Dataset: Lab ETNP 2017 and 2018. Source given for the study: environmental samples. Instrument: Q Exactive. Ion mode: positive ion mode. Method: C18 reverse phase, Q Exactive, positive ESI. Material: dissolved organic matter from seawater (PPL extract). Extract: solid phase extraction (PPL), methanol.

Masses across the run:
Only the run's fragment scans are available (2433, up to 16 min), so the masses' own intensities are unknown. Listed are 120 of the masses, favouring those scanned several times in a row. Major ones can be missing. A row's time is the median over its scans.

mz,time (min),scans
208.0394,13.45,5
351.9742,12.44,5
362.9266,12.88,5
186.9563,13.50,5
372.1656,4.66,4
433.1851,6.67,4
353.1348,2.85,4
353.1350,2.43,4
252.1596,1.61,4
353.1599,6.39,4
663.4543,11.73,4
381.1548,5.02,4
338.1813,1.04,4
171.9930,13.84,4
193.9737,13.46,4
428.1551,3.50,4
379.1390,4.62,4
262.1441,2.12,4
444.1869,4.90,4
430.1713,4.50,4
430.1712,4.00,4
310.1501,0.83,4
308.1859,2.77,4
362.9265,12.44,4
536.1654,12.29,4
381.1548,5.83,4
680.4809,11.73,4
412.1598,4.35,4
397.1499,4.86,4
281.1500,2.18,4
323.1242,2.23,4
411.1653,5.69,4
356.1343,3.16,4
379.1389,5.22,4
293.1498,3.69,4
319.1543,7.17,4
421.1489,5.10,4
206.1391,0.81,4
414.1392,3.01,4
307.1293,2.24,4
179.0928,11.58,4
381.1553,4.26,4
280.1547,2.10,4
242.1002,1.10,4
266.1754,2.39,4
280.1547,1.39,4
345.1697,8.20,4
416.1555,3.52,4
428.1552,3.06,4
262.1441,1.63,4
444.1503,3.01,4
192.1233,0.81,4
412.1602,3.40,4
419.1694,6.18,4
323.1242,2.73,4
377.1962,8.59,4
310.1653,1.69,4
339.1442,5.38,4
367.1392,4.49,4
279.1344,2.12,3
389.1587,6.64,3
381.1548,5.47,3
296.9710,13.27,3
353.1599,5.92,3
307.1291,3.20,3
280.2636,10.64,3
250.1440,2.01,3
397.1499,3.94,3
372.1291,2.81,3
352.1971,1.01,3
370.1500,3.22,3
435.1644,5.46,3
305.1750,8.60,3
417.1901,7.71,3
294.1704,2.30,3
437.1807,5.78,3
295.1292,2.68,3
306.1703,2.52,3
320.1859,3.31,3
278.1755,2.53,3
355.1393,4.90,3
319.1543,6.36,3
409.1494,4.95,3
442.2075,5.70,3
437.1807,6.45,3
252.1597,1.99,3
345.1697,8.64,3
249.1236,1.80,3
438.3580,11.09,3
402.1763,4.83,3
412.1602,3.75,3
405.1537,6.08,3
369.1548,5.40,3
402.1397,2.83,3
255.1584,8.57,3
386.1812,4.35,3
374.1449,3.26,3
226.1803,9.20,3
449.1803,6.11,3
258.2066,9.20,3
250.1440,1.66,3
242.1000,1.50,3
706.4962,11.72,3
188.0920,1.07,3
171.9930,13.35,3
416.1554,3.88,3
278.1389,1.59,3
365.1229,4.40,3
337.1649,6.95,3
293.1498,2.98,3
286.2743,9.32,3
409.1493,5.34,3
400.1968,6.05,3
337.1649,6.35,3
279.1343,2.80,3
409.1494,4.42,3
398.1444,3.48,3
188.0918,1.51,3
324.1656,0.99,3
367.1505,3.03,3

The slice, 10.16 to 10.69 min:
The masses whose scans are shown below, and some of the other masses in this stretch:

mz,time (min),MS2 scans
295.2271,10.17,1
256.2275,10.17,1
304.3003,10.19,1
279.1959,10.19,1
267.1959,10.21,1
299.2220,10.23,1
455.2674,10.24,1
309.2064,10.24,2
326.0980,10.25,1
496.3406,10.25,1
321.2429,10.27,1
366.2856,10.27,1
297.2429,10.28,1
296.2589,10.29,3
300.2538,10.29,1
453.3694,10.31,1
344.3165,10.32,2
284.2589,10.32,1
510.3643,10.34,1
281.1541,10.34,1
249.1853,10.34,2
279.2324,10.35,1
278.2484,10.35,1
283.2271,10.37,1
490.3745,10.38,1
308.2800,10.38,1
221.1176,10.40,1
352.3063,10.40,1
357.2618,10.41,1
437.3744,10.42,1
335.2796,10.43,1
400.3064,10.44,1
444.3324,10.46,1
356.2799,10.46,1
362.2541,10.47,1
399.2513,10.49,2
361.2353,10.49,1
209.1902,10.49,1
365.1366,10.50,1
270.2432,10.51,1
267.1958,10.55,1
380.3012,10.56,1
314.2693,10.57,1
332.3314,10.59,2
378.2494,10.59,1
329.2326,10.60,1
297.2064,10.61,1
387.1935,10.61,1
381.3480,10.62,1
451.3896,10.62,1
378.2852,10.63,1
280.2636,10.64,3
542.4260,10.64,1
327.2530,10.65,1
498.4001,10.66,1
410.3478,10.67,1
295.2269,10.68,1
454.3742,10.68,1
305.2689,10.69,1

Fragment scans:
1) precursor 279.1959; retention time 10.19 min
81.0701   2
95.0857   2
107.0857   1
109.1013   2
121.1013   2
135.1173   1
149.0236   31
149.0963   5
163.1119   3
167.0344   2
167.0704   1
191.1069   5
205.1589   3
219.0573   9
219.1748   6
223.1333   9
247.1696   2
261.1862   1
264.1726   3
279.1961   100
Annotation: C17H27O3+; most likely C17H26O3 as [M+H]+. No structure assigned.

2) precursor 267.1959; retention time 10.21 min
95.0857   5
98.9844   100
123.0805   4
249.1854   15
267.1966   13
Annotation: C16H27O3+; most likely C16H26O3 as [M+H]+. No structure assigned. Much of the strong signal is not assigned to this ion.

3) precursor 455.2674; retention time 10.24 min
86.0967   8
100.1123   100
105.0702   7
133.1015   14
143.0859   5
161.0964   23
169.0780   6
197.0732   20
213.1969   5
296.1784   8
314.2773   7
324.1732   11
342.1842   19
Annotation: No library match. Formula: undetermined. By mass alone: 143.0859 C11H11+, 133.1015 C10H13+, 105.0702 C8H9+, 100.1123 C6H14N+, 86.0967 C5H12N+.

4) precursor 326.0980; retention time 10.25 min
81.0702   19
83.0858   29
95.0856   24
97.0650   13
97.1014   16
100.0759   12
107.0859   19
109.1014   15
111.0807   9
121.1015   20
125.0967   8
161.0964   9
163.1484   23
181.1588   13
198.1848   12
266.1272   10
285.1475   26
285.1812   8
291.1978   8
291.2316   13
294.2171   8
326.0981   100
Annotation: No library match. Formula: undetermined. By mass alone: 125.0967 C8H13O+, 121.1015 C9H13+, 111.0807 C7H11O+, 109.1014 C8H13+, 107.0859 C8H11+, 100.0759 C5H10NO+, 97.1014 C7H13+, 97.0650 C6H9O+, 95.0856 C7H11+, 83.0858 C6H11+, 81.0702 C6H9+.

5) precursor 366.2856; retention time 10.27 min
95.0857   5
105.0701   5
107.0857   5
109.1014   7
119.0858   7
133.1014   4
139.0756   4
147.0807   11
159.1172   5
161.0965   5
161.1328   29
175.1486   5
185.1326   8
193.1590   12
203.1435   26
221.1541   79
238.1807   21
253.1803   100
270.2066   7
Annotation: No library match. Ranked ion formulas (unconfirmed): C18H40NO6+, score 0.19. By mass alone: 161.1328 C12H17+, 159.1172 C12H15+, 119.0858 C9H11+, 109.1014 C8H13+, 107.0857 C8H11+, 105.0701 C8H9+.

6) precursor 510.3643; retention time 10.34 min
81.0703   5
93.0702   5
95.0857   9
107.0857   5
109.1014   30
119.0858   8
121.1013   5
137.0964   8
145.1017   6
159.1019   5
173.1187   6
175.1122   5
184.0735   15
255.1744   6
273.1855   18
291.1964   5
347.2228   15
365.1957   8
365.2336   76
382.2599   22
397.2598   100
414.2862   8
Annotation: C25H52NO9+; most likely C25H48O9 as [M+NH4]+. No structure assigned. This scan alone may not settle the call. Estimated probability 0.87.
Peaks: m/z 414.2862 C22H40NO6+; m/z 397.2598 C22H37O6+; m/z 273.1855 C18H25O2+; m/z 255.1744 C18H23O+; m/z 175.1122 C12H15O+; m/z 159.1019 C8H15O3+; m/z 145.1017 C11H13+; m/z 137.0964 C9H13O+; m/z 121.1013 C9H13+; m/z 119.0858 C9H11+; m/z 109.1014 C8H13+; m/z 107.0857 C8H11+; m/z 95.0857 C7H11+; m/z 93.0702 C7H9+; m/z 81.0703 C6H9+

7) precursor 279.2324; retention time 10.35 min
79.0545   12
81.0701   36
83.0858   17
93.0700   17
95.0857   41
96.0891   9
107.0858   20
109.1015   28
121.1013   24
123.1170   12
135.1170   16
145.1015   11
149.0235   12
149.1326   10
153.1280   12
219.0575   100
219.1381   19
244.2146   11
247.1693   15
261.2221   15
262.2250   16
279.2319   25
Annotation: The ion is C18H31O2+. Estimated probability 1.00.
Peaks: m/z 279.2319 C18H31O2+ precursor; m/z 261.2221 C18H29O+; m/z 153.1280 C10H17O+; m/z 149.1326 C11H17+; m/z 145.1015 C11H13+; m/z 135.1170 C10H15+; m/z 123.1170 C9H15+; m/z 121.1013 C9H13+; m/z 109.1015 C8H13+; m/z 107.0858 C8H11+; m/z 95.0857 C7H11+; m/z 93.0700 C7H9+; m/z 83.0858 C6H11+; m/z 81.0701 C6H9+; m/z 79.0545 C6H7+

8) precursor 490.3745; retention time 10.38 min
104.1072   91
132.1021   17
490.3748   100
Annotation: [M+H]+ of C26H51NO7; probably LDGCC 16:0, CCCCCCCCCCCCCCCC(=O)OCC(O)COC(OCC[N+](C)(C)C)C(=O)[O-] or a near isomer. Estimated probability 0.84.
Peaks: m/z 490.3748 C26H52NO7+ precursor; m/z 132.1021 C6H14NO2+; m/z 104.1072 C5H14NO+

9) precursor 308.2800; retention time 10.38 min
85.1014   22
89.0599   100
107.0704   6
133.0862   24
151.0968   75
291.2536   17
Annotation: [M+NH4]+ of C16H34O4; a weak lead is 2-[2-(2-decoxyethoxy)ethoxy]ethanol, CCCCCCCCCCOCCOCCOCCO or something close to it. Estimated probability 0.56. Class: Organooxygen compounds.
Peaks: m/z 291.2536 C16H35O4+; m/z 151.0968 C6H15O4+; m/z 107.0704 C4H11O3+; m/z 85.1014 C6H13+

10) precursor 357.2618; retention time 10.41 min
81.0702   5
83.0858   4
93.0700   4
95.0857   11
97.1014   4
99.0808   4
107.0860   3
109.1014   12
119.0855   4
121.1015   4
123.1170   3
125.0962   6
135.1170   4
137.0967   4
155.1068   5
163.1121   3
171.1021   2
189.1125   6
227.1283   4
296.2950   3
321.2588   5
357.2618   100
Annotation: C18H38NaO5+; most likely C18H38O5 as [M+Na]+. No structure assigned. Estimated probability 0.85. Class: Organooxygen compounds. This ion alone may not settle the call.
Peaks: m/z 357.2618 C18H38NaO5+ precursor; m/z 189.1125 C9H17O4+; m/z 171.1021 C9H15O3+; m/z 163.1121 C11H15O+; m/z 155.1068 C9H15O2+; m/z 137.0967 C9H13O+; m/z 135.1170 C10H15+; m/z 125.0962 C8H13O+; m/z 123.1170 C9H15+; m/z 121.1015 C9H13+; m/z 119.0855 C9H11+; m/z 109.1014 C8H13+; m/z 107.0860 C8H11+; m/z 99.0808 C6H11O+; m/z 97.1014 C7H13+; m/z 95.0857 C7H11+; m/z 93.0700 C7H9+; m/z 83.0858 C6H11+; m/z 81.0702 C6H9+

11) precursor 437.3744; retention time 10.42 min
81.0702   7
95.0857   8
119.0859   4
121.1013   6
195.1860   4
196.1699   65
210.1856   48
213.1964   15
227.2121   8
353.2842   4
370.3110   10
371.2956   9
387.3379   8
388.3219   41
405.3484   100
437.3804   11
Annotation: The ion is C26H49N2O3+. Estimated probability 0.97.
Peaks: m/z 405.3484 C25H45N2O2+; m/z 388.3219 C25H42NO2+; m/z 387.3379 C25H43N2O+; m/z 370.3110 C25H40NO+; m/z 227.2121 C13H27N2O+; m/z 213.1964 C12H25N2O+; m/z 210.1856 C13H24NO+; m/z 196.1699 C12H22NO+; m/z 195.1860 C12H23N2+; m/z 121.1013 C9H13+; m/z 119.0859 C9H11+; m/z 95.0857 C7H11+; m/z 81.0702 C6H9+

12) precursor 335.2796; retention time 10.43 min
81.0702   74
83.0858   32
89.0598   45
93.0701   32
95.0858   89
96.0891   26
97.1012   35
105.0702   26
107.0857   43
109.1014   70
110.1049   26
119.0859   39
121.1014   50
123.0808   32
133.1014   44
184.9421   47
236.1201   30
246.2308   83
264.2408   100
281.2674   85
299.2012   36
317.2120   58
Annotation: Elutes with scan 10, and together they fit one molecule, C18H38O5, as [M+Na]+ there and [M+H]+ here. So this ion is probably C18H39O5+.
Peaks: m/z 133.1014 C10H13+; m/z 123.0808 C8H11O+; m/z 121.1014 C9H13+; m/z 119.0859 C9H11+; m/z 109.1014 C8H13+; m/z 107.0857 C8H11+; m/z 105.0702 C8H9+; m/z 97.1012 C7H13+; m/z 95.0858 C7H11+; m/z 93.0701 C7H9+; m/z 83.0858 C6H11+; m/z 81.0702 C6H9+
Chance of each structure for C18H38O5 [M+H]+: 2-[2-[2-(2-decoxyethoxy)ethoxy]ethoxy]ethanol, CCCCCCCCCCOCCOCCOCCOCCO, p=0.26; not listed, p=0.74

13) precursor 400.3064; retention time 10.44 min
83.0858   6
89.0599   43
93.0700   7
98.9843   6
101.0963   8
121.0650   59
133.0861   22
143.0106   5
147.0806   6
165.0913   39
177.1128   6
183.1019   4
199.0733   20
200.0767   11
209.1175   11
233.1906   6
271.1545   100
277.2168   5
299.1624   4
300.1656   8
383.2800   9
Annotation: [M+NH4]+ of C22H38O5; a weak lead is Triton X-45(n=4), CC(C)(C)CC(C)(C)c1ccc(OCCOCCOCCOCCO)cc1 or something close to it. Estimated probability 0.51.
Peaks: m/z 383.2800 C22H39O5+; m/z 271.1545 C14H23O5+; m/z 209.1175 C12H17O3+; m/z 183.1019 C10H15O3+; m/z 165.0913 C10H13O2+; m/z 147.0806 C10H11O+; m/z 121.0650 C8H9O+; m/z 101.0963 C6H13O+; m/z 93.0700 C7H9+; m/z 83.0858 C6H11+
Chance of each structure for C22H38O5 [M+NH4]+: Triton X-45(n=4), CC(C)(C)CC(C)(C)c1ccc(OCCOCCOCCOCCO)cc1, p=0.35; not listed, p=0.65

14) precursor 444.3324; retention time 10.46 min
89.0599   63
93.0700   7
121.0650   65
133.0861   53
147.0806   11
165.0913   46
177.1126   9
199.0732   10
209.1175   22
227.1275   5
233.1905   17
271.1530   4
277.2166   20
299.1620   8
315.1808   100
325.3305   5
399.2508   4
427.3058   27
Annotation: [M+NH4]+ of C24H42O6, probably CC(C)(C)CC(C)(C)c1ccc(OCCOCCOCCOCCOCCO)cc1. Estimated probability 0.76. Class: Benzene and substituted derivatives.
Peaks: m/z 427.3058 C24H43O6+; m/z 315.1808 C16H27O6+ from *c1ccc(OCCOCCOCCOCCOCCO)cc1; m/z 233.1905 C16H25O+ from *CCOc1ccc(C(C)(C)CC(C)(C)C)cc1; m/z 227.1275 C12H19O4+; m/z 209.1175 C12H17O3+; m/z 165.0913 C10H13O2+; m/z 147.0806 C10H11O+; m/z 121.0650 C8H9O+; m/z 93.0700 C7H9+
Chance of each structure for C24H42O6 [M+NH4]+: CC(C)(C)CC(C)(C)c1ccc(OCCOCCOCCOCCOCCO)cc1, p=0.76; not listed, p=0.24

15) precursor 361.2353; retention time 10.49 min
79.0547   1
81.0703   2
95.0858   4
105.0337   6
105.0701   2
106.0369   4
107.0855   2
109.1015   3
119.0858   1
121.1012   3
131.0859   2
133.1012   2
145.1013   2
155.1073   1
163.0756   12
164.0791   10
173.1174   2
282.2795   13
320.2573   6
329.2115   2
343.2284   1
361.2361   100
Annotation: Tentative composition C20H34NaO4+. This scan alone may not settle the call. Estimated probability 0.72.
Peaks: m/z 361.2361 C20H34NaO4+ precursor; m/z 173.1174 C9H17O3+; m/z 163.0756 C10H11O2+; m/z 155.1073 C9H15O2+; m/z 145.1013 C11H13+; m/z 133.1012 C10H13+; m/z 131.0859 C10H11+; m/z 121.1012 C9H13+; m/z 119.0858 C9H11+; m/z 109.1015 C8H13+; m/z 107.0855 C8H11+; m/z 105.0701 C8H9+; m/z 105.0337 C7H5O+; m/z 95.0858 C7H11+; m/z 81.0703 C6H9+; m/z 79.0547 C6H7+

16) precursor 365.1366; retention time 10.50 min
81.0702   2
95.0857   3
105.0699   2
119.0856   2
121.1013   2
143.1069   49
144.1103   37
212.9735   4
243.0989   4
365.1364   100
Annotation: C20H22NaO5+; most likely C20H22O5 as [M+Na]+. No structure assigned. Estimated probability 0.89.
Peaks: m/z 365.1364 C20H22NaO5+ precursor; m/z 243.0989 C13H16NaO3+; m/z 143.1069 C8H15O2+; m/z 121.1013 C9H13+; m/z 119.0856 C9H11+; m/z 105.0699 C8H9+; m/z 95.0857 C7H11+; m/z 81.0702 C6H9+

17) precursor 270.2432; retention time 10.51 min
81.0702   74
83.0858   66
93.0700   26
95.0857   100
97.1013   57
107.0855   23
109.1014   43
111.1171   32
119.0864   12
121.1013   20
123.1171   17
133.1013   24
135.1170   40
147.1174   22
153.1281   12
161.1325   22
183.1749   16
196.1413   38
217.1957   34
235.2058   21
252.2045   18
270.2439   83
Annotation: The ion is C16H32NO2+. Estimated probability 0.99.
Peaks: m/z 270.2439 C16H32NO2+ precursor; m/z 235.2058 C16H27O+; m/z 217.1957 C16H25+; m/z 183.1749 C12H23O+; m/z 153.1281 C10H17O+; m/z 147.1174 C11H15+; m/z 135.1170 C10H15+; m/z 133.1013 C10H13+; m/z 123.1171 C9H15+; m/z 121.1013 C9H13+; m/z 119.0864 C9H11+; m/z 111.1171 C8H15+; m/z 109.1014 C8H13+; m/z 107.0855 C8H11+; m/z 97.1013 C7H13+; m/z 95.0857 C7H11+; m/z 93.0700 C7H9+; m/z 83.0858 C6H11+; m/z 81.0702 C6H9+

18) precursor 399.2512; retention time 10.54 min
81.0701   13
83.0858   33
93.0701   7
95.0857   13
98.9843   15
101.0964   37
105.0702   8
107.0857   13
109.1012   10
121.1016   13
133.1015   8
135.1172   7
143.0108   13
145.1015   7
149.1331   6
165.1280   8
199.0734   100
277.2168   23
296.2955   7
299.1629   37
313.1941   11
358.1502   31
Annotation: [M+H]+ of C18H39O7P, probably Tri(butoxyethyl)phosphate, CCCCOCCOP(=O)(OCCOCCCC)OCCOCCCC. Estimated probability 0.85. Class: Organic phosphoric acids and derivatives.
Peaks: m/z 313.1941 C17H30O3P+; m/z 299.1629 C12H28O6P+ from *OP(=O)(OCCOCCCC)OCCOCCCC; m/z 199.0734 C6H16O5P+; m/z 165.1280 C11H17O+; m/z 149.1331 C11H17+; m/z 145.1015 C11H13+; m/z 143.0108 C2H8O5P+; m/z 135.1172 C10H15+; m/z 133.1015 C10H13+; m/z 121.1016 C9H13+; m/z 109.1012 C8H13+; m/z 107.0857 C8H11+; m/z 105.0702 C8H9+; m/z 101.0964 C6H13O+ from *CCOCCCC; m/z 98.9843 H4O4P+; m/z 95.0857 C7H11+; m/z 93.0701 C7H9+; m/z 83.0858 C6H11+; m/z 81.0701 C6H9+
Chance of each structure for C18H39O7P [M+H]+: Tri(butoxyethyl)phosphate, CCCCOCCOP(=O)(OCCOCCCC)OCCOCCCC, p=0.85; not listed, p=0.15

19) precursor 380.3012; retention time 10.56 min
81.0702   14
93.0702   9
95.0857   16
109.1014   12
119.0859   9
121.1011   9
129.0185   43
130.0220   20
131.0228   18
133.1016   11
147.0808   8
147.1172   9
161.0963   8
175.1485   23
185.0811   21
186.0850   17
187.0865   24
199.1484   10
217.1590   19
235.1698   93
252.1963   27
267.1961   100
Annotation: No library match. Formula: undetermined. By mass alone: 147.1172 C11H15+, 133.1016 C10H13+, 129.0185 C5H5O4+, 121.1011 C9H13+, 119.0859 C9H11+, 109.1014 C8H13+, 95.0857 C7H11+, 93.0702 C7H9+, 81.0702 C6H9+.

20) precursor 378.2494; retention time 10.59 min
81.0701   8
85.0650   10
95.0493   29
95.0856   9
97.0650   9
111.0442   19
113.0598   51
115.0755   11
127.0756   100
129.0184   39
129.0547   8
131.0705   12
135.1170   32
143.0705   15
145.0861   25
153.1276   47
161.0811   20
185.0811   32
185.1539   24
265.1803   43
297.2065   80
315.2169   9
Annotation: C18H36NO7+; most likely C18H32O7 as [M+NH4]+. No structure assigned. Estimated probability 0.80.
Peaks: m/z 315.2169 C17H31O5+; m/z 297.2065 C17H29O4+; m/z 265.1803 C16H25O3+; m/z 185.1539 C11H21O2+; m/z 185.0811 C9H13O4+; m/z 161.0811 C7H13O4+; m/z 153.1276 C10H17O+; m/z 145.0861 C7H13O3+; m/z 143.0705 C7H11O3+; m/z 135.1170 C10H15+; m/z 131.0705 C6H11O3+; m/z 129.0547 C6H9O3+; m/z 129.0184 C5H5O4+; m/z 127.0756 C7H11O2+; m/z 115.0755 C6H11O2+; m/z 113.0598 C6H9O2+; m/z 111.0442 C6H7O2+; m/z 97.0650 C6H9O+; m/z 95.0856 C7H11+; m/z 95.0493 C6H7O+; m/z 85.0650 C5H9O+; m/z 81.0701 C6H9+

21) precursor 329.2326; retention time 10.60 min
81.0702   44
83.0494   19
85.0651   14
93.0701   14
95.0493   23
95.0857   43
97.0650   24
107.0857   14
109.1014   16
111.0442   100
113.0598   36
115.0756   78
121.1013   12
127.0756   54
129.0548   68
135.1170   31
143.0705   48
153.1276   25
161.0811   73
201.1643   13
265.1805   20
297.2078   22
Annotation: C18H33O5+; most likely C18H32O5 as [M+H]+. No structure assigned. Estimated probability 0.84.
Peaks: m/z 265.1805 C16H25O3+; m/z 201.1643 C15H21+; m/z 161.0811 C7H13O4+; m/z 153.1276 C10H17O+; m/z 143.0705 C7H11O3+; m/z 135.1170 C10H15+; m/z 129.0548 C6H9O3+; m/z 127.0756 C7H11O2+; m/z 121.1013 C9H13+; m/z 115.0756 C6H11O2+; m/z 113.0598 C6H9O2+; m/z 111.0442 C6H7O2+; m/z 109.1014 C8H13+; m/z 107.0857 C8H11+; m/z 97.0650 C6H9O+; m/z 95.0857 C7H11+; m/z 95.0493 C6H7O+; m/z 93.0701 C7H9+; m/z 85.0651 C5H9O+; m/z 83.0494 C5H7O+; m/z 81.0702 C6H9+

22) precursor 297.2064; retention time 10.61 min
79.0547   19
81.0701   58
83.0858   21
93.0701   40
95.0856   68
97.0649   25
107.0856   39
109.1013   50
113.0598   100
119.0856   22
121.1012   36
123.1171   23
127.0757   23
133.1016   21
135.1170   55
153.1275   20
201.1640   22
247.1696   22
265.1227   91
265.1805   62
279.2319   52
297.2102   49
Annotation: Tentative composition C17H29O4+. Estimated probability 0.52.
Peaks: m/z 265.1805 C16H25O3+; m/z 247.1696 C16H23O2+; m/z 201.1640 C15H21+; m/z 153.1275 C10H17O+; m/z 135.1170 C10H15+; m/z 133.1016 C10H13+; m/z 127.0757 C7H11O2+; m/z 123.1171 C9H15+; m/z 121.1012 C9H13+; m/z 119.0856 C9H11+; m/z 113.0598 C6H9O2+; m/z 109.1013 C8H13+; m/z 107.0856 C8H11+; m/z 97.0649 C6H9O+; m/z 95.0856 C7H11+; m/z 93.0701 C7H9+; m/z 83.0858 C6H11+; m/z 81.0701 C6H9+; m/z 79.0547 C6H7+

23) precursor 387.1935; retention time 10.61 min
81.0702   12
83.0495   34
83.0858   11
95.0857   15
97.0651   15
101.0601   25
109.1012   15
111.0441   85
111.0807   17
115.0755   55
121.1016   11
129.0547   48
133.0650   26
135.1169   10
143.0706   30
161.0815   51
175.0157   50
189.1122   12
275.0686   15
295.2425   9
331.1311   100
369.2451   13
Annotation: Tentative composition C21H27N2O5+. This scan alone may not settle the call. Estimated probability 0.62.
Peaks: m/z 189.1122 C9H17O4+; m/z 161.0815 C7H13O4+; m/z 143.0706 C7H11O3+; m/z 135.1169 C10H15+; m/z 133.0650 C9H9O+; m/z 129.0547 C6H9O3+; m/z 121.1016 C9H13+; m/z 115.0755 C6H11O2+; m/z 111.0807 C7H11O+; m/z 111.0441 C6H7O2+; m/z 109.1012 C8H13+; m/z 101.0601 C5H9O2+; m/z 97.0651 C6H9O+; m/z 95.0857 C7H11+; m/z 83.0858 C6H11+; m/z 83.0495 C5H7O+; m/z 81.0702 C6H9+

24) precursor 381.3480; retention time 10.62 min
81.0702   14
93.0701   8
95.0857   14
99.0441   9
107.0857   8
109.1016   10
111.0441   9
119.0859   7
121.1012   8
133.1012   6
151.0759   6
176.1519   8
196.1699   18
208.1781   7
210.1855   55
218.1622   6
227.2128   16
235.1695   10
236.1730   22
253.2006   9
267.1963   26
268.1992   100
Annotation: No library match. Formula: undetermined. By mass alone: 151.0759 C9H11O2+, 133.1012 C10H13+, 121.1012 C9H13+, 119.0859 C9H11+, 111.0441 C6H7O2+, 109.1016 C8H13+, 107.0857 C8H11+, 99.0441 C5H7O2+, 95.0857 C7H11+, 93.0701 C7H9+, 81.0702 C6H9+.

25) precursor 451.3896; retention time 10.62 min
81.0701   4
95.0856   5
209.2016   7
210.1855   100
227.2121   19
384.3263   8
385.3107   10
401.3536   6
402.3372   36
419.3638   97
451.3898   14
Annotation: The ion is C27H51N2O3+. Estimated probability 0.97.
Peaks: m/z 451.3898 C27H51N2O3+ precursor; m/z 419.3638 C26H47N2O2+; m/z 402.3372 C26H44NO2+; m/z 401.3536 C26H45N2O+; m/z 384.3263 C26H42NO+; m/z 227.2121 C13H27N2O+; m/z 210.1855 C13H24NO+; m/z 209.2016 C13H25N2+; m/z 95.0856 C7H11+; m/z 81.0701 C6H9+

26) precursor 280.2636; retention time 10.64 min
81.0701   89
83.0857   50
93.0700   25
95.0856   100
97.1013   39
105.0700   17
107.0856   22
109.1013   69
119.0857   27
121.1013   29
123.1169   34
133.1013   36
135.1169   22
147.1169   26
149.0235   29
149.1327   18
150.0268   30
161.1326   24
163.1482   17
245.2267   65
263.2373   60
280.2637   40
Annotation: The ion is C18H34NO+. Estimated probability 0.99.
Peaks: m/z 280.2637 C18H34NO+ precursor; m/z 263.2373 C18H31O+; m/z 245.2267 C18H29+; m/z 163.1482 C12H19+; m/z 149.1327 C11H17+; m/z 147.1169 C11H15+; m/z 135.1169 C10H15+; m/z 133.1013 C10H13+; m/z 123.1169 C9H15+; m/z 121.1013 C9H13+; m/z 119.0857 C9H11+; m/z 109.1013 C8H13+; m/z 107.0856 C8H11+; m/z 105.0700 C8H9+; m/z 97.1013 C7H13+; m/z 95.0856 C7H11+; m/z 93.0700 C7H9+; m/z 83.0857 C6H11+; m/z 81.0701 C6H9+

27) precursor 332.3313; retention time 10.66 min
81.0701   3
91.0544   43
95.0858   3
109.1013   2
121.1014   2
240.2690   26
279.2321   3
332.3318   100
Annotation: Benzyl-dimethyl-tetradecylammonium, CCCCCCCCCCCCCC[N+](C)(C)Cc1ccccc1 or a close isomer (C23H42N, [M]+). Estimated probability 0.95. Class: Benzene and substituted derivatives.
Peaks: m/z 332.3318 C23H42N+ precursor; m/z 240.2690 C16H34N+; m/z 121.1014 C9H13+; m/z 109.1013 C8H13+; m/z 95.0858 C7H11+; m/z 91.0544 C7H7+; m/z 81.0701 C6H9+

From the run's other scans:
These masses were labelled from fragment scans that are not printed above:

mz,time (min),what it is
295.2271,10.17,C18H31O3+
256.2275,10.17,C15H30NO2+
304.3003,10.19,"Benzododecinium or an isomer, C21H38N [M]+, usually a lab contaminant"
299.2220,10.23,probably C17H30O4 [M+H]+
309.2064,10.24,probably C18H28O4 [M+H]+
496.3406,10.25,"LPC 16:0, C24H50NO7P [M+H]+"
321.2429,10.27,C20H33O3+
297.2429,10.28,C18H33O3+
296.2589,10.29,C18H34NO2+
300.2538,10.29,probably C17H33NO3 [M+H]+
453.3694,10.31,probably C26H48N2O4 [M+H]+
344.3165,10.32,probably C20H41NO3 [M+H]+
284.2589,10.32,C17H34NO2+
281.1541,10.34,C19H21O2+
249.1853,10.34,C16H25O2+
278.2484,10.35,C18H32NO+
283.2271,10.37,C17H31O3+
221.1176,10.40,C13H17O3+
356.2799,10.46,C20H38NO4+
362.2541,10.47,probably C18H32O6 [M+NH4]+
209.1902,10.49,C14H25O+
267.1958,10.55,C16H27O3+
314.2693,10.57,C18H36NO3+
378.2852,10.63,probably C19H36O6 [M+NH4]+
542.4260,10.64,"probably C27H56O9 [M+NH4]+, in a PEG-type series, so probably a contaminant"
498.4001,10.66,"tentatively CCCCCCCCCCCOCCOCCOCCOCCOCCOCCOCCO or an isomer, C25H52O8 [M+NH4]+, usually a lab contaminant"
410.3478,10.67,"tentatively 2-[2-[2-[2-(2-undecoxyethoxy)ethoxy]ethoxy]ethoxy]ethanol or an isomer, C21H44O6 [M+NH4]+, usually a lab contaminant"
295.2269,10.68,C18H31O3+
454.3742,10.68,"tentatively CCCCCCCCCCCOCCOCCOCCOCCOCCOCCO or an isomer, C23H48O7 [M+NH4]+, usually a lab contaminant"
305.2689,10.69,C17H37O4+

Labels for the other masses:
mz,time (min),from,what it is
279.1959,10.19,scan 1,probably C17H26O3 [M+H]+
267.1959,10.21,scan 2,probably C16H26O3 [M+H]+ (the spectrum may be mixed)
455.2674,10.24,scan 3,unknown
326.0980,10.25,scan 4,unknown
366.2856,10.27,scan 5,unknown
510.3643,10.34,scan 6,probably C25H48O9 [M+NH4]+
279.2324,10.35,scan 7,C18H31O2+
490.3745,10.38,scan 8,"likely LDGCC 16:0 or an isomer, C26H51NO7 [M+H]+"
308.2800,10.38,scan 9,"tentatively 2-[2-(2-decoxyethoxy)ethoxy]ethanol or an isomer, C16H34O4 [M+NH4]+, usually a lab contaminant"
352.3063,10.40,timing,probably [M+NH4]+ of the molecule that gives 335.2796 (C18H38O5)
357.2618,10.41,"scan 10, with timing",probably [M+Na]+ of the molecule that gives 335.2796 (C18H38O5)
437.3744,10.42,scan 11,C26H49N2O3+
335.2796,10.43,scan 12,probably C18H38O5 [M+H]+
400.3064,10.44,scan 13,"tentatively Triton X-45(n=4) or an isomer, C22H38O5 [M+NH4]+, usually a lab contaminant"
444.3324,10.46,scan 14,"likely CC(C)(C)CC(C)(C)c1ccc(OCCOCCOCCOCCOCCO)cc1, C24H42O6 [M+NH4]+, usually a lab contaminant"
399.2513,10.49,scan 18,"likely Tri(butoxyethyl)phosphate, C18H39O7P [M+H]+, usually a lab contaminant"
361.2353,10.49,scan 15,tentatively C20H34NaO4+
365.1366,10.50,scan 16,probably C20H22O5 [M+Na]+
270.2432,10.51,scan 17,C16H32NO2+
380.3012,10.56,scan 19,unknown
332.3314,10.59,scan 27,"Benzyl-dimethyl-tetradecylammonium or an isomer, C23H42N [M]+, usually a lab contaminant"
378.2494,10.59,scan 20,probably C18H32O7 [M+NH4]+
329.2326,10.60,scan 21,probably C18H32O5 [M+H]+
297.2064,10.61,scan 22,tentatively C17H29O4+
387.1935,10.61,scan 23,tentatively C21H27N2O5+
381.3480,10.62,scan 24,unknown
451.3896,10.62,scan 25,C27H51N2O3+
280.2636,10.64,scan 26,C18H34NO+
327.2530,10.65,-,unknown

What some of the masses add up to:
- At 10.43 min, 3 masses probably come from one molecule, C18H38O5: 335.2796 [M+H]+, 357.2618 [M+Na]+ and 352.3063 [M+NH4]+.